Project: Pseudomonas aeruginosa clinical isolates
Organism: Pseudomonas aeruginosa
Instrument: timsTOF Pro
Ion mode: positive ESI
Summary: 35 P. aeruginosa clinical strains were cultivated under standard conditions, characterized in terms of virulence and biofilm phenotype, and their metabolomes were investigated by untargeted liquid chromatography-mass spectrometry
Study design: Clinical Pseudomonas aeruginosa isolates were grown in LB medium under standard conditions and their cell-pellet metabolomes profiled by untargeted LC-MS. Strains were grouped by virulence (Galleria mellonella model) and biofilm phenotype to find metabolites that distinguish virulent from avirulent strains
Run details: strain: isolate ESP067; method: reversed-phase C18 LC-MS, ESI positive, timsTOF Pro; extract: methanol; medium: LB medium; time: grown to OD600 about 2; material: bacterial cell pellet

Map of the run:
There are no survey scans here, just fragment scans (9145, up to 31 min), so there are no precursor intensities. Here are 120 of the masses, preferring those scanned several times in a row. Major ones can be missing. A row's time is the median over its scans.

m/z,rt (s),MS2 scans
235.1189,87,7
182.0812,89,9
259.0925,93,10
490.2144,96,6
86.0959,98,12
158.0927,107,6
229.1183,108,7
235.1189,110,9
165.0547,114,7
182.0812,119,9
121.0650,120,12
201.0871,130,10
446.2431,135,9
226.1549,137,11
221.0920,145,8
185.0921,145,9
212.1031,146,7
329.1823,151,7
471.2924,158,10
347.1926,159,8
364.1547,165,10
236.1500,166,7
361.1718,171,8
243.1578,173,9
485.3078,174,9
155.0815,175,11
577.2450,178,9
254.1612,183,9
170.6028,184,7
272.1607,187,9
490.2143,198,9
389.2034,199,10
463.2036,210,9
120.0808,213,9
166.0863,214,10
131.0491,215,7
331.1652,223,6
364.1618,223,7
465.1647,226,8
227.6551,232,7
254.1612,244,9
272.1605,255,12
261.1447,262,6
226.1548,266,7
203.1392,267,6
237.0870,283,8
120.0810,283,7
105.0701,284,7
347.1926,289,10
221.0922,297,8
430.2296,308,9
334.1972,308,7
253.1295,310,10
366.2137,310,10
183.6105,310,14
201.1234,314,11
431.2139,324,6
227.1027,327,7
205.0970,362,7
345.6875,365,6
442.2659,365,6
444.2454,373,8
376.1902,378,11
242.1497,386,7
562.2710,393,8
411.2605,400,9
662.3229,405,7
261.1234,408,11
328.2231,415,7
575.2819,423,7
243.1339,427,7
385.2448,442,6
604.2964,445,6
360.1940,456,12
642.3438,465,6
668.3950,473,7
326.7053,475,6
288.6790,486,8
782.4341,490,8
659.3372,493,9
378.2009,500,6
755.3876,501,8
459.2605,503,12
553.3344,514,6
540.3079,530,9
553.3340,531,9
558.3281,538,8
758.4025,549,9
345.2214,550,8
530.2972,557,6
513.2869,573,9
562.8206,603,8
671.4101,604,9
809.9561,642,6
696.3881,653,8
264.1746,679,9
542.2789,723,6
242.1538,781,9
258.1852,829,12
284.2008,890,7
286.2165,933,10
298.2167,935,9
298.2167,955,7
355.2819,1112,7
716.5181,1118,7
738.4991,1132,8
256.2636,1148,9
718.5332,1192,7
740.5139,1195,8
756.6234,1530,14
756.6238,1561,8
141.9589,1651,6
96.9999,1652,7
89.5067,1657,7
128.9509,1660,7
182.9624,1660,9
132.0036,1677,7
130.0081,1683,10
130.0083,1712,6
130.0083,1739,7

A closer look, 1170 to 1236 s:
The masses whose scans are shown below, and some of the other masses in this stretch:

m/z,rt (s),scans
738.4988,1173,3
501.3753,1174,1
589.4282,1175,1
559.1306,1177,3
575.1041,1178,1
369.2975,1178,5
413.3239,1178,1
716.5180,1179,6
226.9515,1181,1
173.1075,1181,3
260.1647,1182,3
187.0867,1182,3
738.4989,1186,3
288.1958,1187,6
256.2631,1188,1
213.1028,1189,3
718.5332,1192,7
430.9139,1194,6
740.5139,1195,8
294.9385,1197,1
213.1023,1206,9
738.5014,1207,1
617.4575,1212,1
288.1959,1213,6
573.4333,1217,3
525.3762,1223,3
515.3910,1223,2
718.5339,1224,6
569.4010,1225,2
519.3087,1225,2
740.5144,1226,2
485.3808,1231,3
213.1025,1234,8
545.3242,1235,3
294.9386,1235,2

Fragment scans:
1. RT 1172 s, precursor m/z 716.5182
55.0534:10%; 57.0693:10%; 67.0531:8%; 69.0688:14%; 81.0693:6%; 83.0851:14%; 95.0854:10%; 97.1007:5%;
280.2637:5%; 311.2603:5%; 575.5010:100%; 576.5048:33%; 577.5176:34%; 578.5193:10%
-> The ion is C39H75NO8P+.

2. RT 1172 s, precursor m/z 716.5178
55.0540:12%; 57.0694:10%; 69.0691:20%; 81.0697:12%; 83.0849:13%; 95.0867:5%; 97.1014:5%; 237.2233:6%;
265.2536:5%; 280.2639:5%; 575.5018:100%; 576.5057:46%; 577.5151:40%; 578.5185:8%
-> Low-mass fragments fit 97.1014 C7H13+, 81.0697 C6H9+, 57.0694 C4H9+, 55.0540 C4H7+.

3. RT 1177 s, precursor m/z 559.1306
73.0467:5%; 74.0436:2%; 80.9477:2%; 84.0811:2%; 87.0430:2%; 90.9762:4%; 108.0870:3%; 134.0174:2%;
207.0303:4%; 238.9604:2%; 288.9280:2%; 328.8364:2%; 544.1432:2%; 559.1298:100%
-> Low-mass fragments fit 84.0811 C5H10N+. Possible markers: 84.0811 (lysine or pipecolate immonium).

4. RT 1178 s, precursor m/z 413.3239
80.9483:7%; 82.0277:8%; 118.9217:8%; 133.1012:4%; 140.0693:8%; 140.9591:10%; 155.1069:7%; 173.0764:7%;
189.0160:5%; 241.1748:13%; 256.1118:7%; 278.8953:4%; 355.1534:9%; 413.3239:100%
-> Low-mass fragments fit 155.1069 C9H15O2+, 133.1012 C10H13+.

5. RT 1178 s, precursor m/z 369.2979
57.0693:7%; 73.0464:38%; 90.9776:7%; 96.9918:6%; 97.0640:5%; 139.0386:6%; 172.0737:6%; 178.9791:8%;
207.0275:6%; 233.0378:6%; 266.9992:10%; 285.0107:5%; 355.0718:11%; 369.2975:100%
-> Low-mass fragments fit 57.0693 C4H9+.

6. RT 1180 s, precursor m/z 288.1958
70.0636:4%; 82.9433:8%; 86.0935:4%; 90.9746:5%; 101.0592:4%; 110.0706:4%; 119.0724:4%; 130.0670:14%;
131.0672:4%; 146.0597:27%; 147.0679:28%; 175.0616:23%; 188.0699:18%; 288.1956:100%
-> The ion is C18H26NO2+. This scan alone may not settle the call. (p = 0.97).
Peaks:
- 101.0592 = C5H9O2+
- 119.0724 = C8H9N+•
- 146.0597 = C9H8NO+
- 147.0679 = C9H9NO+•
- 188.0699 = C11H10NO2+
- 288.1956 = precursor

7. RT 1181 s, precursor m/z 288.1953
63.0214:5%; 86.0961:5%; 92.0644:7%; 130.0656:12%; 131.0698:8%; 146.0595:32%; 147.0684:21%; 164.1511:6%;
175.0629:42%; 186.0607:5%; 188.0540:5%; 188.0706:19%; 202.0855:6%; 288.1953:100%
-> The ion is C18H26NO2+. (p = 1.00). Class: Quinolines and derivatives.
Peaks:
- 86.0961 = C5H12N+
- 130.0656 = C9H8N+
- 146.0595 = C9H8NO+
- 147.0684 = C9H9NO+•
- 175.0629 = C10H9NO2+•
- 188.0706 = C11H10NO2+
- 202.0855 = C12H12NO2+ (loss of C6H14)
- 288.1953 = precursor

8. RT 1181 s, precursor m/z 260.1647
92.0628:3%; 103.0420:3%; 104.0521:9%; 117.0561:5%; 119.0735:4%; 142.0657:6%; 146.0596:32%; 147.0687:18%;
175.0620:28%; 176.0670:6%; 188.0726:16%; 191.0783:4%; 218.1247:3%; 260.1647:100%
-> [M+H]+ of C16H21NO2; best candidate, uncertain: 2-heptyl-3-hydroxy-4(1H)-Quinolone, CCCCCCCc1nc2ccccc2c(O)c1O. (p = 0.66). Class: Quinolines and derivatives. This scan alone may not settle the call.
Possible structures for C16H21NO2 [M+H]+ (probability):
- 2-heptyl-3-hydroxy-4(1H)-Quinolone, CCCCCCCc1nc2ccccc2c(O)c1O (66%)
- not listed (34%)
Peaks:
- 92.0628 = C7H8+•
- 119.0735 = C8H9N+•
- 142.0657 = C10H8N+
- 146.0596 = C9H8NO+
- 147.0687 = C9H9NO+•
- 175.0620 = C10H9NO2+•
- 260.1647 = precursor

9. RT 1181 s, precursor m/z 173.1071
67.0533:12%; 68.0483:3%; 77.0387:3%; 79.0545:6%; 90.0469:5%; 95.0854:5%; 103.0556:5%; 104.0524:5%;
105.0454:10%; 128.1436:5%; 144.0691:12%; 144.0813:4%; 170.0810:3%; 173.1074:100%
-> Ion formula probably C11H13N2+. (p = 0.88).
Peaks:
- 67.0533 = C5H7+
- 77.0387 = C6H5+ (loss of C5H8N2)
- 79.0545 = C6H7+ (loss of C5H6N2)
- 90.0469 = C7H6+•
- 95.0854 = C7H11+ (loss of C4H2N2)
- 105.0454 = C6H5N2+ (loss of C5H8)
- 144.0691 = C9H8N2+•
- 144.0813 = C10H10N+ (loss of CH3N)
- 173.1074 = precursor

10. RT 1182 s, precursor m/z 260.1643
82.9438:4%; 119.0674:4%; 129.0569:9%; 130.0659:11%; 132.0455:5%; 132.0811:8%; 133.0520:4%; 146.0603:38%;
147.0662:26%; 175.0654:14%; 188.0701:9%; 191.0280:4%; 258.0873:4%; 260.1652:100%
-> [M+H]+ of C16H21NO2; best candidate, uncertain: 2-heptyl-3-hydroxy-4(1H)-Quinolone, CCCCCCCc1nc2ccccc2c(O)c1O. (p = 0.68). Class: Quinolines and derivatives. This scan alone may not settle the call.
Possible structures for C16H21NO2 [M+H]+ (probability):
- 2-heptyl-3-hydroxy-4(1H)-Quinolone, CCCCCCCc1nc2ccccc2c(O)c1O (68%)
- not listed (32%)
Peaks:
- 129.0569 = C9H7N+•
- 130.0659 = C9H8N+
- 132.0811 = C9H10N+
- 133.0520 = C8H7NO+•
- 146.0603 = C9H8NO+
- 188.0701 = C11H10NO2+ (loss of C5H12)
- 260.1652 = precursor

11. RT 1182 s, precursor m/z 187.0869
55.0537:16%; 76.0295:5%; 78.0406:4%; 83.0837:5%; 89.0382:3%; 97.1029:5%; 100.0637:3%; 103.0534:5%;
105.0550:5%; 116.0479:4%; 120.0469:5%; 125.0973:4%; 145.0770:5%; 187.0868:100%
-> The ion is C11H11N2O+. This scan alone may not settle the call.

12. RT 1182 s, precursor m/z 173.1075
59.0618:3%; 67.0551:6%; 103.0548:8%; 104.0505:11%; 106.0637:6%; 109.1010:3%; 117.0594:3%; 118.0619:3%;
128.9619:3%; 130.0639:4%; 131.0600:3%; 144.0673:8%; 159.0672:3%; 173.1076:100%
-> Ion formula probably C11H13N2+. This scan alone may not settle the call. (p = 0.90).
Peaks:
- 67.0551 = C5H7+
- 103.0548 = C8H7+ (loss of C3H6N2)
- 104.0505 = C7H6N+ (loss of C4H7N)
- 131.0600 = C8H7N2+ (loss of C3H6)
- 144.0673 = C9H8N2+•
- 173.1076 = precursor

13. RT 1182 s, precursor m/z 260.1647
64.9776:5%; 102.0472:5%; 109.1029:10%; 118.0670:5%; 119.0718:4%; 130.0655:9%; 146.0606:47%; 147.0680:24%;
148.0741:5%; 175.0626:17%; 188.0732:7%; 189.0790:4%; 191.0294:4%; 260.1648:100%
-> [M+H]+ of C16H21NO2; best candidate, uncertain: 2-heptyl-3-hydroxy-4(1H)-Quinolone, CCCCCCCc1nc2ccccc2c(O)c1O. (p = 0.69). Class: Quinolines and derivatives.
Possible structures for C16H21NO2 [M+H]+ (probability):
- 2-heptyl-3-hydroxy-4(1H)-Quinolone, CCCCCCCc1nc2ccccc2c(O)c1O (69%)
- not listed (31%)
Peaks:
- 102.0472 = C8H6+•
- 130.0655 = C9H8N+
- 146.0606 = C9H8NO+
- 147.0680 = C9H9NO+•
- 175.0626 = C10H9NO2+•
- 260.1648 = precursor

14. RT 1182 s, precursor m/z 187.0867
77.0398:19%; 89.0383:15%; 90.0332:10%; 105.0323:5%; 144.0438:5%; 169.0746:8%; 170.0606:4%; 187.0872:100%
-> Ion C11H11N2O+, likely [M+H]+ of C11H10N2O; structure open. (p = 0.97).
Possible structures for C11H10N2O [M+H]+ (probability):
- 2-(2-benzofuranyl)-4,5-dihydro-1H-imidazole, c1ccc2oc(C3=NCCN3)cc2c1 (49%)
- OC1c2ccccc2N=C2CC=CN21 (in silico) (5%)
- 3-amino-2-benzoylbut-2-enenitrile, CC(N)=C(C#N)C(=O)c1ccccc1 (3%)
- not listed (43%)
Peaks:
- 89.0383 = C7H5+ (loss of C4H6N2O)
- 90.0332 = C6H4N+ (loss of C5H7NO)
- 144.0438 = C9H6NO+ (loss of C2H5N)
- 170.0606 = C11H8NO+ (loss of NH3)
- 187.0872 = precursor

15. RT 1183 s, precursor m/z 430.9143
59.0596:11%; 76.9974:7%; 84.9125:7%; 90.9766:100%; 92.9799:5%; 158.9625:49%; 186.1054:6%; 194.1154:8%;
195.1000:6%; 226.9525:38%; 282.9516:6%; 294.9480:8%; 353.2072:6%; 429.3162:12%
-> Reads as salt cluster ion. (p = 0.80)

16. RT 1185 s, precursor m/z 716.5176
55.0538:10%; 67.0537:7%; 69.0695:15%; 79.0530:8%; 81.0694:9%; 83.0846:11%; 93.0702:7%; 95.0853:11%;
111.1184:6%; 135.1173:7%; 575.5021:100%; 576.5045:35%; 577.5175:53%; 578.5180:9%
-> Low-mass fragments fit 135.1173 C10H15+, 95.0853 C7H11+, 93.0702 C7H9+, 81.0694 C6H9+, 69.0695 C5H9+, 67.0537 C5H7+, 55.0538 C4H7+.

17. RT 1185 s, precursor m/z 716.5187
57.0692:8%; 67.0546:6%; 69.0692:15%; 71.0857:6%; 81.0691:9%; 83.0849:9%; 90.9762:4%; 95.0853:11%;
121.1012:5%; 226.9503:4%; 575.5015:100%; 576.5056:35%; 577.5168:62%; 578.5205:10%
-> Level 3: PE 34:2 | C39H74NO8P | [M+H]+.
Peaks:
- 57.0692 = C4H9+
- 67.0546 = C5H7+
- 69.0692 = C5H9+
- 71.0857 = C5H11+
- 81.0691 = C6H9+
- 83.0849 = C6H11+
- 95.0853 = C7H11+
- 121.1012 = C9H13+
- 575.5015 = C37H67O4+

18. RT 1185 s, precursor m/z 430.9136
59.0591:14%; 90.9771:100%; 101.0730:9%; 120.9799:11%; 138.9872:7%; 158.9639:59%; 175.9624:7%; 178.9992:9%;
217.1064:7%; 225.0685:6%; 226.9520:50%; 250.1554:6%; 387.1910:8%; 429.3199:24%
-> Reads as salt cluster ion. (p = 0.84)

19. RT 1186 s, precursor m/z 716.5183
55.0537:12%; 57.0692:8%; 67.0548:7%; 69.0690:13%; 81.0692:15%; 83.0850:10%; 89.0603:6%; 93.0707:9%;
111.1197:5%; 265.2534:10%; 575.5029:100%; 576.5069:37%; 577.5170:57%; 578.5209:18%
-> The ion is C39H75NO8P+. (p = 1.00). Class: Glycerophospholipids.
Peaks:
- 55.0537 = C4H7+
- 57.0692 = C4H9+
- 67.0548 = C5H7+
- 69.0690 = C5H9+
- 81.0692 = C6H9+
- 83.0850 = C6H11+
- 93.0707 = C7H9+
- 265.2534 = C18H33O+
- 575.5029 = C37H67O4+
- 577.5170 = C37H69O4+

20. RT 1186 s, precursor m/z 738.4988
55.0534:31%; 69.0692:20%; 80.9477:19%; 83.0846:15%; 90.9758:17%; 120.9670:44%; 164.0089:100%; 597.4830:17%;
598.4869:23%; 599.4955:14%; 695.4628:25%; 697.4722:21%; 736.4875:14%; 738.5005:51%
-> No annotation.

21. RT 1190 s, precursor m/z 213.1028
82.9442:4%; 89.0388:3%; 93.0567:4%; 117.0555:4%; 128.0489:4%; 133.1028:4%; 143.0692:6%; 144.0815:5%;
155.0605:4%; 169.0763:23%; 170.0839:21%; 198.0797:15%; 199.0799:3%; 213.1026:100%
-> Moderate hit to Harmine, COc1ccc2c(c1)[nH]c1c(C)nccc12; C13H12N2O as [M+H]+. The formula is firmer than the structure. (Alkaloids and derivatives / Harmala alkaloids).
Peaks:
- 93.0567 = C6H7N+•
- 128.0489 = C9H6N+ (loss of C4H7NO)
- 144.0815 = C10H10N+ (loss of C3H3NO)
- 155.0605 = C10H7N2+ (loss of C3H6O)
- 169.0763 = C11H9N2+ (loss of C2H4O)
- 170.0839 = C11H10N2+•
- 198.0797 = C12H10N2O+•
- 213.1026 = precursor

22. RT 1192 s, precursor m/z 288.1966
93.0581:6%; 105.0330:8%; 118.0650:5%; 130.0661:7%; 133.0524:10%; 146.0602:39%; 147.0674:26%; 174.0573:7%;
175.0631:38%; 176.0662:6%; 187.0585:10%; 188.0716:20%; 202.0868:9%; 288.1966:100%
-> The ion is C18H26NO2+. (p = 1.00). Class: Quinolines and derivatives.
Peaks:
- 93.0581 = C6H7N+•
- 105.0330 = C7H5O+
- 118.0650 = C8H8N+
- 130.0661 = C9H8N+
- 133.0524 = C8H7NO+•
- 146.0602 = C9H8NO+
- 147.0674 = C9H9NO+•
- 175.0631 = C10H9NO2+•
- 188.0716 = C11H10NO2+
- 202.0868 = C12H12NO2+ (loss of C6H14)
- 288.1966 = precursor

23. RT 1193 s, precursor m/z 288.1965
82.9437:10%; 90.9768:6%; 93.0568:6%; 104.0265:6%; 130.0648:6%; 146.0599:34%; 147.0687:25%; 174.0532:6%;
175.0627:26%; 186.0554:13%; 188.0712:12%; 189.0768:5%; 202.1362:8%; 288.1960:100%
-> The ion is C18H26NO2+. (p = 1.00). Class: Quinolines and derivatives.
Peaks:
- 93.0568 = C6H7N+•
- 104.0265 = C7H4O+•
- 130.0648 = C9H8N+
- 146.0599 = C9H8NO+
- 147.0687 = C9H9NO+•
- 175.0627 = C10H9NO2+•
- 188.0712 = C11H10NO2+
- 202.1362 = C14H18O+•
- 288.1960 = precursor

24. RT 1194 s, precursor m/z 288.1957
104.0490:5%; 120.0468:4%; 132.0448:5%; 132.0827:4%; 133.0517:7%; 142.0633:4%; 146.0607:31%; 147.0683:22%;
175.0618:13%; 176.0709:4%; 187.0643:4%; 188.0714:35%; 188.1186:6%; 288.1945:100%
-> The ion is C18H26NO2+. (p = 1.00). Class: Quinolines and derivatives.
Peaks:
- 104.0490 = C7H6N+
- 132.0448 = C8H6NO+
- 133.0517 = C8H7NO+•
- 146.0607 = C9H8NO+
- 147.0683 = C9H9NO+•
- 176.0709 = C10H10NO2+
- 188.0714 = C11H10NO2+
- 288.1945 = precursor

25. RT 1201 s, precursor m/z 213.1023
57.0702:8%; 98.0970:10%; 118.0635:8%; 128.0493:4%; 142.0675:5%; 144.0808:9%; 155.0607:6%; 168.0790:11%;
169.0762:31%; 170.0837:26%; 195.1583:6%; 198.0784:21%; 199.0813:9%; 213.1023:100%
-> Formula C13H12N2O, ion [M+H]+. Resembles Harmine (COc1ccc2c(c1)[nH]c1c(C)nccc12) but not peak for peak; possibly an isomer. Class: Alkaloids and derivatives / Harmala alkaloids.
Peaks:
- 128.0493 = C9H6N+ (loss of C4H7NO)
- 144.0808 = C10H10N+ (loss of C3H3NO)
- 155.0607 = C10H7N2+ (loss of C3H6O)
- 169.0762 = C11H9N2+ (loss of C2H4O)
- 170.0837 = C11H10N2+•
- 198.0784 = C12H10N2O+•
- 213.1023 = precursor

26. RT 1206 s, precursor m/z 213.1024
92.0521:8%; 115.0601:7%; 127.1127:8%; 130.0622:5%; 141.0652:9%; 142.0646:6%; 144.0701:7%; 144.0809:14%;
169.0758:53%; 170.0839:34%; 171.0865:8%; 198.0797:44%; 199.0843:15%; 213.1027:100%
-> [M+H]+ of C13H12N2O. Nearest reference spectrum Harmine, COc1ccc2c(c1)[nH]c1c(C)nccc12; the fit is partial, so an isomer is as likely. Compound class: Alkaloids and derivatives > Harmala alkaloids.
Peaks:
- 142.0646 = C10H8N+ (loss of C3H5NO)
- 144.0809 = C10H10N+ (loss of C3H3NO)
- 169.0758 = C11H9N2+ (loss of C2H4O)
- 170.0839 = C11H10N2+•
- 198.0797 = C12H10N2O+•
- 213.1027 = precursor

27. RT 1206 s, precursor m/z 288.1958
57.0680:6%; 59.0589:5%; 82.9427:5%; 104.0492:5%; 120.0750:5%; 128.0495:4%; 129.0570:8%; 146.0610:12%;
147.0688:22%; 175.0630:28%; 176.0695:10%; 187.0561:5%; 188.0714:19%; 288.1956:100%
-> The ion is C18H26NO2+. (p = 0.99). Class: Quinolines and derivatives.
Peaks:
- 104.0492 = C7H6N+
- 128.0495 = C9H6N+
- 129.0570 = C9H7N+•
- 146.0610 = C9H8NO+
- 147.0688 = C9H9NO+•
- 175.0630 = C10H9NO2+•
- 188.0714 = C11H10NO2+
- 288.1956 = precursor

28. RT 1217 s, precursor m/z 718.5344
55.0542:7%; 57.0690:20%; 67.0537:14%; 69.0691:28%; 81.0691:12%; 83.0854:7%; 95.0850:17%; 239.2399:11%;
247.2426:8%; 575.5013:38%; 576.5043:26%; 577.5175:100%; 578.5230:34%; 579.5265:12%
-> PE 34:1, C39H76NO8P, [M+H]+; phosphatidylethanolamine by its class-specific fragments.
Peaks:
- 55.0542 = C4H7+
- 57.0690 = C4H9+
- 67.0537 = C5H7+
- 69.0691 = C5H9+
- 81.0691 = C6H9+
- 83.0854 = C6H11+
- 95.0850 = C7H11+
- 247.2426 = C18H31+
- 575.5013 = C37H67O4+
- 577.5175 = C37H69O4+

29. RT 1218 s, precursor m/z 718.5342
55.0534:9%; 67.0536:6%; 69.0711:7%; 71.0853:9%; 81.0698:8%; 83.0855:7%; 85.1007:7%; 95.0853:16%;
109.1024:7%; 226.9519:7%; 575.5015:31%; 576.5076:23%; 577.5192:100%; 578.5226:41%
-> PE 34:1, C39H76NO8P, [M+H]+; phosphatidylethanolamine by its class-specific fragments.
Peaks:
- 55.0534 = C4H7+
- 67.0536 = C5H7+
- 71.0853 = C5H11+
- 81.0698 = C6H9+
- 83.0855 = C6H11+
- 85.1007 = C6H13+
- 95.0853 = C7H11+
- 575.5015 = C37H67O4+
- 577.5192 = C37H69O4+

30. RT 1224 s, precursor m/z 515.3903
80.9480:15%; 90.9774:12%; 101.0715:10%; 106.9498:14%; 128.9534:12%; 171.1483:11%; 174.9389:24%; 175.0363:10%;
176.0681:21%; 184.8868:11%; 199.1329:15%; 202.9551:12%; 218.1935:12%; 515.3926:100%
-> Low-mass fragments fit 101.0715 C4H9N2O+.

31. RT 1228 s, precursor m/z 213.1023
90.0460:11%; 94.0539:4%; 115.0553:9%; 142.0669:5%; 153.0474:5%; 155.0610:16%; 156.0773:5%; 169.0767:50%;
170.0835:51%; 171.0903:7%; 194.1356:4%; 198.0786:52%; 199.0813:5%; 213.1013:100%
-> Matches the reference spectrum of Harmine. Formula C13H12N2O, ion [M+H]+, structure COc1ccc2c(c1)[nH]c1c(C)nccc12. Belongs to Alkaloids and derivatives > Harmala alkaloids.
Peaks:
- 115.0553 = C9H7+ (loss of C4H6N2O)
- 155.0610 = C10H7N2+ (loss of C3H6O)
- 169.0767 = C11H9N2+ (loss of C2H4O)
- 170.0835 = C11H10N2+•
- 198.0786 = C12H10N2O+•
- 213.1013 = precursor

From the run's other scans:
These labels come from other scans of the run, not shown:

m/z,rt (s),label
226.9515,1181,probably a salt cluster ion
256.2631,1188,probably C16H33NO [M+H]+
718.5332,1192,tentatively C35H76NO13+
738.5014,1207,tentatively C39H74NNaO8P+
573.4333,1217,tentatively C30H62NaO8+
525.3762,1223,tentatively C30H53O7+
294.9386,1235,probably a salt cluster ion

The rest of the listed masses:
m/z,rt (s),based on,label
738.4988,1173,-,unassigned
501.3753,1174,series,"probably an ethoxylated polymer, one of a series 44.026 Da apart in neutral mass"
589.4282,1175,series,"probably an ethoxylated polymer, one of a series 44.026 Da apart in neutral mass"
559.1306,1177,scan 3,unassigned
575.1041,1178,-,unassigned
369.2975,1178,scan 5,unassigned
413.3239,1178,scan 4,unassigned
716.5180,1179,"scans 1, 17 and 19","PE 34:2, C39H74NO8P [M+H]+"
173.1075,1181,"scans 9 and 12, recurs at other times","tentatively C11H13N2+ (perhaps background, or a peak's tail)"
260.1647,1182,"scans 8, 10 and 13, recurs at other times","tentatively 2-heptyl-3-hydroxy-4(1H)-Quinolone, C16H21NO2 [M+H]+ (perhaps background, or a peak's tail)"
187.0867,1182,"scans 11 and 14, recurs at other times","probably C11H10N2O [M+H]+ (perhaps background, or a peak's tail)"
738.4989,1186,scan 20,unassigned
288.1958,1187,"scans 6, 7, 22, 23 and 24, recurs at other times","probably C18H26NO2+ (perhaps background, or a peak's tail)"
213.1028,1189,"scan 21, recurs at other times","tentatively Harmine or an isomer, C13H12N2O [M+H]+ (perhaps background, or a peak's tail)"
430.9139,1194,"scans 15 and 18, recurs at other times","probably a salt cluster ion (perhaps background, or a peak's tail)"
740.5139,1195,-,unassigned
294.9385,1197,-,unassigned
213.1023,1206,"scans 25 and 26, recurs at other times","tentatively Harmine or an isomer, C13H12N2O [M+H]+ (perhaps background, or a peak's tail)"
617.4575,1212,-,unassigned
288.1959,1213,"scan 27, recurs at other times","C18H26NO2+ (perhaps background, or a peak's tail)"
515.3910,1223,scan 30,unassigned
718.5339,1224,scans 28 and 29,"PE 34:1, C39H76NO8P [M+H]+"
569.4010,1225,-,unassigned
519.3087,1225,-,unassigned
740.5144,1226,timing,probably [M+Na]+ of the molecule that gives 718.5339 (PE 34:1)
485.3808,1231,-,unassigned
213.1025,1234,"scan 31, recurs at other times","putatively Harmine, C13H12N2O [M+H]+ (perhaps background, or a peak's tail)"
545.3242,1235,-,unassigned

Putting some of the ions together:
- At 1224 s, 2 masses probably come from one molecule, PE 34:1 (C39H76NO8P): 718.5339 [M+H]+ and 740.5144 [M+Na]+.